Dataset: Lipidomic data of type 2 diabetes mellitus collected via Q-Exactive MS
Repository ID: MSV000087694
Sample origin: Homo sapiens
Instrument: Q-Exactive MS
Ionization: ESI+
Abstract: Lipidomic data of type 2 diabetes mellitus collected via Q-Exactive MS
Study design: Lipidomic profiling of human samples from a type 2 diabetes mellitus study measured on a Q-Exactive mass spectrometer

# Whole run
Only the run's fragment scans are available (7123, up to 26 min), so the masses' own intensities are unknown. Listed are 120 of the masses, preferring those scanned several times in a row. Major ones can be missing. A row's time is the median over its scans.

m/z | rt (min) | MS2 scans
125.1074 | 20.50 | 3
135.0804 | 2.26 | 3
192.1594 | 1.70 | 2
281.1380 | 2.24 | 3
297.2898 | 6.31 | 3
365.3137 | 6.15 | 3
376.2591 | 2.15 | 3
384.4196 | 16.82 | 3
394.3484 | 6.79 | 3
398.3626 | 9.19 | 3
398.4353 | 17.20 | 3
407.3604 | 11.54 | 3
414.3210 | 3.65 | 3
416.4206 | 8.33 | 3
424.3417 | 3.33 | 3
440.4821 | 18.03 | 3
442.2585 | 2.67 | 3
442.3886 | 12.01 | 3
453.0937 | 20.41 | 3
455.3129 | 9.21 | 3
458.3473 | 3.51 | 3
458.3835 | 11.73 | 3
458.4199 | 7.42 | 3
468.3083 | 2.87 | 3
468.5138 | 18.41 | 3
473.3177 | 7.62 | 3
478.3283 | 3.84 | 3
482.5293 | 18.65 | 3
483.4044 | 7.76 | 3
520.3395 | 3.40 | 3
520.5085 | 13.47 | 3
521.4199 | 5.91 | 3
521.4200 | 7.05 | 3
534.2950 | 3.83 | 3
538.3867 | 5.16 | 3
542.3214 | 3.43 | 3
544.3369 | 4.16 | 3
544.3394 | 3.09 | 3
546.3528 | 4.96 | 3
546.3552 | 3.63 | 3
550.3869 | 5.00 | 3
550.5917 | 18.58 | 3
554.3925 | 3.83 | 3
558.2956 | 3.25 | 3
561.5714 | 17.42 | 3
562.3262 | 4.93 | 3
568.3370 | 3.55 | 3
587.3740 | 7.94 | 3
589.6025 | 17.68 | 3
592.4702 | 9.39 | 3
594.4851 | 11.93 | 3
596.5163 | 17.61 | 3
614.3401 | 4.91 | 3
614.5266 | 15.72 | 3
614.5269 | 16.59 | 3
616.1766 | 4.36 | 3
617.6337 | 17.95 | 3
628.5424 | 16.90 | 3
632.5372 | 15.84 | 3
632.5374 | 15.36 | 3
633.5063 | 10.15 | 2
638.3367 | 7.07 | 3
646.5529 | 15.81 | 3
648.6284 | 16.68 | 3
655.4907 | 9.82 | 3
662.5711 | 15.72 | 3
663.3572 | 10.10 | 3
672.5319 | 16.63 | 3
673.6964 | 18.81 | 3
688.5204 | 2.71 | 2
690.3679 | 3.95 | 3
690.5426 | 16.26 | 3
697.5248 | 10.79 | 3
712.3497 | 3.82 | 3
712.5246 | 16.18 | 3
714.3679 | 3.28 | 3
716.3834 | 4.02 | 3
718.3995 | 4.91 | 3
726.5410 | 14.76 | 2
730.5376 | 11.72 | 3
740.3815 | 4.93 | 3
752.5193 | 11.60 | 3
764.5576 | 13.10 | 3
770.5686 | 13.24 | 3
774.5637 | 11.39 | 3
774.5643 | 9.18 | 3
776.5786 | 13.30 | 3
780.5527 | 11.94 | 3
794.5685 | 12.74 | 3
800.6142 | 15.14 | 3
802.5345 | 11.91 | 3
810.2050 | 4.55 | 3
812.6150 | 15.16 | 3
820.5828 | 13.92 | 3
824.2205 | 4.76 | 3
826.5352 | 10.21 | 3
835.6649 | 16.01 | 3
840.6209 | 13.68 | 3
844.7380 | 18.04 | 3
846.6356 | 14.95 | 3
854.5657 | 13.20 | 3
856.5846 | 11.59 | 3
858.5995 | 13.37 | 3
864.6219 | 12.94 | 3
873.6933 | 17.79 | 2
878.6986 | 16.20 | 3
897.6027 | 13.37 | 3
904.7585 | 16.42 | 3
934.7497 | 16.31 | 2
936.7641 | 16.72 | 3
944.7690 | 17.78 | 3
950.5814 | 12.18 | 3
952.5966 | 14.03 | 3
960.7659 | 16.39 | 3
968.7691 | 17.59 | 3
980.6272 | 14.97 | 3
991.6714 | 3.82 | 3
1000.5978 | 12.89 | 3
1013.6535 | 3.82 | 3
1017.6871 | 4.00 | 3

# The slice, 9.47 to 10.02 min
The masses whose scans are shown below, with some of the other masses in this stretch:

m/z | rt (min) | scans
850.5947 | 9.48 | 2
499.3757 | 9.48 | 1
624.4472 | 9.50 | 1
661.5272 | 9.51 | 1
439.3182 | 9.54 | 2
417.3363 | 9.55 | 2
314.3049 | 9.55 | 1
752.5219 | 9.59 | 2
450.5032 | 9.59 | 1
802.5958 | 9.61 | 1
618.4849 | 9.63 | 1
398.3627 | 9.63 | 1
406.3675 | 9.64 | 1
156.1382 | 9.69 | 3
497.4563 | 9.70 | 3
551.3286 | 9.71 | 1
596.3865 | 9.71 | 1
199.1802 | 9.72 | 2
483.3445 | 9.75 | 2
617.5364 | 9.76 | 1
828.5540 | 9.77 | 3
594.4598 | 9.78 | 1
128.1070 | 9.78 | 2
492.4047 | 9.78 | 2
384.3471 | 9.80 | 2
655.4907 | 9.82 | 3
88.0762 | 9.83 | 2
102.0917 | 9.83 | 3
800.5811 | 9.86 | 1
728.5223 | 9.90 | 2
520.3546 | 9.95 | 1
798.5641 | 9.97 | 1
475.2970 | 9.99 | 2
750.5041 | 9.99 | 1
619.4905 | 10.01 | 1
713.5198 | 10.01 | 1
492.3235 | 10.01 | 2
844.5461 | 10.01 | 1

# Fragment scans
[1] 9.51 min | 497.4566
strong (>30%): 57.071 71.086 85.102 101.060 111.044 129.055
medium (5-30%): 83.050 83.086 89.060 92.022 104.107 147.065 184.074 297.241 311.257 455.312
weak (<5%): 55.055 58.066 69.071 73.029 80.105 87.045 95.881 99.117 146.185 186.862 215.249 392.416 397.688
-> The ion is C31H61O4+. Class: Fatty Acyls.
Assigned peaks: 57.071: C4H9+; 71.086: C5H11+; 73.029: C3H5O2+; 83.050: C5H7O+; 83.086: C6H11+; 85.102: C6H13+; 87.045: C4H7O2+; 99.117: C7H15+; 101.060: C5H9O2+; 111.044: C6H7O2+; 129.055: C6H9O3+; 147.065: C6H11O4+

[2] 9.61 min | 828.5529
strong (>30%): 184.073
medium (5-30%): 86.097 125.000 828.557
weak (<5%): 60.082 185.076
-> Fragments are those of a phosphatidylcholine. Mass fits PC 40:9, C48H78NO8P, as [M+H]+.
Assigned peaks: 60.082: C3H10N+; 86.097: C5H12N+; 125.000: C2H6O4P+; 184.073: C5H15NO4P+; 828.557: C48H79NO8P+ (precursor)

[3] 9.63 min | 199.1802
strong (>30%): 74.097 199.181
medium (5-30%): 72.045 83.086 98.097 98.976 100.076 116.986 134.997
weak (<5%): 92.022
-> C11H23N2O+; most likely C11H22N2O as [M+H]+. No structure assigned.
Structure candidates for C11H22N2O [M+H]+, most likely first: 3-cyclohexyl-1,1-diethylurea, CCN(CC)C(=O)NC1CCCCC1: 14%; not listed: 86%
Assigned peaks: 72.045: C3H6NO+; 74.097: C4H12N+; 83.086: C6H11+; 98.097: C6H12N+; 100.076: C5H10NO+ loss of C6H13N; 199.181: C11H23N2O+ (precursor)

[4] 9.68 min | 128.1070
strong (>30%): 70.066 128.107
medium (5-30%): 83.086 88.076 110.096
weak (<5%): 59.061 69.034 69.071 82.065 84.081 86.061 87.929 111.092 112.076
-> The ion is C7H14NO+.
Assigned peaks: 69.034: C4H5O+ loss of C3H9N; 70.066: C4H8N+ loss of C3H6O; 83.086: C6H11+ loss of CH3NO; 84.081: C5H10N+ loss of C2H4O; 88.076: C4H10NO+ loss of C3H4; 110.096: C7H12N+ loss of H2O; 128.107: C7H14NO+ (precursor)

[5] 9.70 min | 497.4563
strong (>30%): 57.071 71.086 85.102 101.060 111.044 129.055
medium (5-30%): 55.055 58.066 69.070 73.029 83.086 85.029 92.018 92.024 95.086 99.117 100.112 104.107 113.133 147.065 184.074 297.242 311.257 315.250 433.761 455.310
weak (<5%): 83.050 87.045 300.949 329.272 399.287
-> The ion is C31H61O4+. Class: Fatty Acyls.
Assigned peaks: 55.055: C4H7+; 57.071: C4H9+; 69.070: C5H9+; 71.086: C5H11+; 73.029: C3H5O2+; 83.050: C5H7O+; 83.086: C6H11+; 85.029: C4H5O2+; 85.102: C6H13+; 87.045: C4H7O2+; 95.086: C7H11+; 99.117: C7H15+; 101.060: C5H9O2+; 111.044: C6H7O2+; 113.133: C8H17+; 129.055: C6H9O3+; 147.065: C6H11O4+

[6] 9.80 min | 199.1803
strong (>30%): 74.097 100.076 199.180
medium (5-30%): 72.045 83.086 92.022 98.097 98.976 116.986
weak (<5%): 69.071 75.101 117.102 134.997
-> C11H23N2O+; most likely C11H22N2O as [M+H]+. No structure assigned.
Structure candidates for C11H22N2O [M+H]+, most likely first: 3-cyclohexyl-1,1-diethylurea, CCN(CC)C(=O)NC1CCCCC1: 13%; not listed: 87%
Assigned peaks: 72.045: C3H6NO+; 74.097: C4H12N+; 83.086: C6H11+; 98.097: C6H12N+; 100.076: C5H10NO+ loss of C6H13N; 199.180: C11H23N2O+ (precursor)

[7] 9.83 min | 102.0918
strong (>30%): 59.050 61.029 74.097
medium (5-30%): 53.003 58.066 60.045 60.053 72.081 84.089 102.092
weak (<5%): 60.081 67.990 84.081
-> Ion formula probably C5H12NO+.
Assigned peaks: 58.066: C3H8N+ loss of C2H4O; 59.050: C3H7O+ loss of C2H5N; 60.045: C2H6NO+ loss of C3H6; 72.081: C4H10N+ loss of CH2O; 74.097: C4H12N+ loss of CO; 102.092: C5H12NO+ (precursor)

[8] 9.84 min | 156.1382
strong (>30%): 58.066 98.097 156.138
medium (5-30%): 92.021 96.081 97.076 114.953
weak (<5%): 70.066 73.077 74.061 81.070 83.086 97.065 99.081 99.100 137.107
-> Tentatively Triacetonamine, CC1(C)CC(=O)CC(C)(C)N1 (C9H17NO, [M+H]+).
Structure candidates for C9H17NO [M+H]+, most likely first: Triacetonamine, CC1(C)CC(=O)CC(C)(C)N1: 66%; not listed: 34%
Assigned peaks: 58.066: C3H8N+ loss of C6H10O; 96.081: C6H10N+ loss of C3H8O; 98.097: C6H12N+ loss of C3H6O; 156.138: C9H18NO+ (precursor)

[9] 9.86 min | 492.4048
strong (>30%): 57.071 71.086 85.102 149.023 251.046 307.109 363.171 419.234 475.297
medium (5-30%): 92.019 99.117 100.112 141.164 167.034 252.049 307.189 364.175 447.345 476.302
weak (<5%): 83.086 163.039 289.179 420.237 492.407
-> Ion formula probably C30H54NO4+. Much of the strong signal is not assigned to this ion.

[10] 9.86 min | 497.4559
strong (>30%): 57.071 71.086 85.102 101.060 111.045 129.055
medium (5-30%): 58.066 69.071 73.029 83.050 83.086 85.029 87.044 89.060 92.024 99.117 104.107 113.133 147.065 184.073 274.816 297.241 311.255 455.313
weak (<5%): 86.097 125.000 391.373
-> The ion is C31H61O4+. Class: Fatty Acyls.
Assigned peaks: 57.071: C4H9+; 69.071: C5H9+; 71.086: C5H11+; 73.029: C3H5O2+; 83.050: C5H7O+; 83.086: C6H11+; 85.029: C4H5O2+; 85.102: C6H13+; 87.044: C4H7O2+; 99.117: C7H15+; 101.060: C5H9O2+; 111.045: C6H7O2+; 113.133: C8H17+; 129.055: C6H9O3+; 147.065: C6H11O4+

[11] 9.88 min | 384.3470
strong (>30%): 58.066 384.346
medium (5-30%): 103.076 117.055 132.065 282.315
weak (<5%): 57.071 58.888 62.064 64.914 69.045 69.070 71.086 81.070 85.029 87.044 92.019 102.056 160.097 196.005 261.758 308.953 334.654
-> The ion is C23H46NO3+.
Assigned peaks: 57.071: C4H9+; 58.066: C3H8N+; 69.070: C5H9+; 71.086: C5H11+; 81.070: C6H9+; 85.029: C4H5O2+; 87.044: C4H7O2+; 102.056: C4H8NO2+; 103.076: C5H11O2+; 117.055: C5H9O3+; 132.065: C5H10NO3+; 160.097: C7H14NO3+; 282.315: C19H40N+; 384.346: C23H46NO3+ (precursor)

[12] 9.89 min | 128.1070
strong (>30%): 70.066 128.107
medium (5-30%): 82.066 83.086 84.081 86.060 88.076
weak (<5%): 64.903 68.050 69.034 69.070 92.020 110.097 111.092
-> The ion is C7H14NO+.
Assigned peaks: 69.034: C4H5O+ loss of C3H9N; 70.066: C4H8N+ loss of C3H6O; 82.066: C5H8N+ loss of C2H6O; 83.086: C6H11+ loss of CH3NO; 84.081: C5H10N+ loss of C2H4O; 86.060: C4H8NO+ loss of C3H6; 88.076: C4H10NO+ loss of C3H4; 110.097: C7H12N+ loss of H2O; 128.107: C7H14NO+ (precursor)

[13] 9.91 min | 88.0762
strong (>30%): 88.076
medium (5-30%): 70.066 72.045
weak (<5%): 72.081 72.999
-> C4H10NO+; most likely C4H9NO as [M+H]+. No structure assigned.
Assigned peaks: 70.066: C4H8N+ loss of H2O; 72.045: C3H6NO+ loss of CH4; 88.076: C4H10NO+ (precursor)

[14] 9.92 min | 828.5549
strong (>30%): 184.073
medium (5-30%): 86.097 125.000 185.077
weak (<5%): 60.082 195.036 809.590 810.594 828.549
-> [M+H]+ of PC 40:9, C48H78NO8P (rule-based lipid annotation). Sum composition; the individual chains are not resolved.
Assigned peaks: 60.082: C3H10N+; 86.097: C5H12N+; 125.000: C2H6O4P+; 184.073: C5H15NO4P+; 828.549: C48H79NO8P+ (precursor)

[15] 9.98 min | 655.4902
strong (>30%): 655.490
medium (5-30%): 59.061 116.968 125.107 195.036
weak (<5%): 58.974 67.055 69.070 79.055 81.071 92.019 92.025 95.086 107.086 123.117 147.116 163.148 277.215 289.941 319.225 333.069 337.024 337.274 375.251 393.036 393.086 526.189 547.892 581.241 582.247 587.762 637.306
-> Ion formula probably C39H68NaO6+. This ion alone may not settle the call.

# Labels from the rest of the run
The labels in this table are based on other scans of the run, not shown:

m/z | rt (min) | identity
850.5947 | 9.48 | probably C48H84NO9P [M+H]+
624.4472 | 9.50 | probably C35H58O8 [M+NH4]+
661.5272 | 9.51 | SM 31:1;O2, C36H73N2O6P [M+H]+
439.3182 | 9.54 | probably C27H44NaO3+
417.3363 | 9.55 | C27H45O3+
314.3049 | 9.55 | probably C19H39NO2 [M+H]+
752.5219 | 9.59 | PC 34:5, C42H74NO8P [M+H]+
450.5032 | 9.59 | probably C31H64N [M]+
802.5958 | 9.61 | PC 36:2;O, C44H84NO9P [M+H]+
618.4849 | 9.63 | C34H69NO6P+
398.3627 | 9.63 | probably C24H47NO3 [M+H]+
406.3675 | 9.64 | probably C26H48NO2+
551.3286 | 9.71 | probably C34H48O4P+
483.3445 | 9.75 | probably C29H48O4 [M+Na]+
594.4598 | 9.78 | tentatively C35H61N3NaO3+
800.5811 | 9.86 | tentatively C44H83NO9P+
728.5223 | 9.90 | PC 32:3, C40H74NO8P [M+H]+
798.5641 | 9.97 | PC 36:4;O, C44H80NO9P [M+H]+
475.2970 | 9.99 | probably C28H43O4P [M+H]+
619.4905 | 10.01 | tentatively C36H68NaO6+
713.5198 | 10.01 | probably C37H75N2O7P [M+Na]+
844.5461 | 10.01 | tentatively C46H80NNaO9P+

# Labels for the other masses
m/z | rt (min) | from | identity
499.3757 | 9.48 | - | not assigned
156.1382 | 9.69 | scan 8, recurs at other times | tentatively Triacetonamine, C9H17NO [M+H]+, usually a lab contaminant (perhaps background, or a peak's tail)
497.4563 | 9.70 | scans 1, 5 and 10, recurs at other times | C31H61O4+ (perhaps background, or a peak's tail)
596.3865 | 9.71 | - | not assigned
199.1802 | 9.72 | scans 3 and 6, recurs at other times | probably C11H22N2O [M+H]+ (perhaps background, or a peak's tail)
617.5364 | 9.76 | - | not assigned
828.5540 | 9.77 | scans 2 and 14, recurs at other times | PC 40:9, C48H78NO8P [M+H]+ (perhaps background, or a peak's tail)
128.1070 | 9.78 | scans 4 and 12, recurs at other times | C7H14NO+ (perhaps background, or a peak's tail)
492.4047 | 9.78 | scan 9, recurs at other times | tentatively C30H54NO4+ (the spectrum may be mixed) (perhaps background, or a peak's tail)
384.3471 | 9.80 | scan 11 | C23H46NO3+
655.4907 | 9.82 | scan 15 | tentatively C39H68NaO6+
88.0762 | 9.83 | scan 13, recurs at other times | probably C4H9NO [M+H]+ (perhaps background, or a peak's tail)
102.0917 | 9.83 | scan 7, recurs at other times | tentatively C5H12NO+ (perhaps background, or a peak's tail)
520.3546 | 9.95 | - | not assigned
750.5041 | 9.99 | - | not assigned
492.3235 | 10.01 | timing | probably [M+NH4]+ of the molecule that gives 475.2970 (C28H43O4P)

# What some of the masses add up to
- At 9.99 min, 2 masses probably come from one molecule, C28H43O4P: 475.2970 [M+H]+ and 492.3235 [M+NH4]+.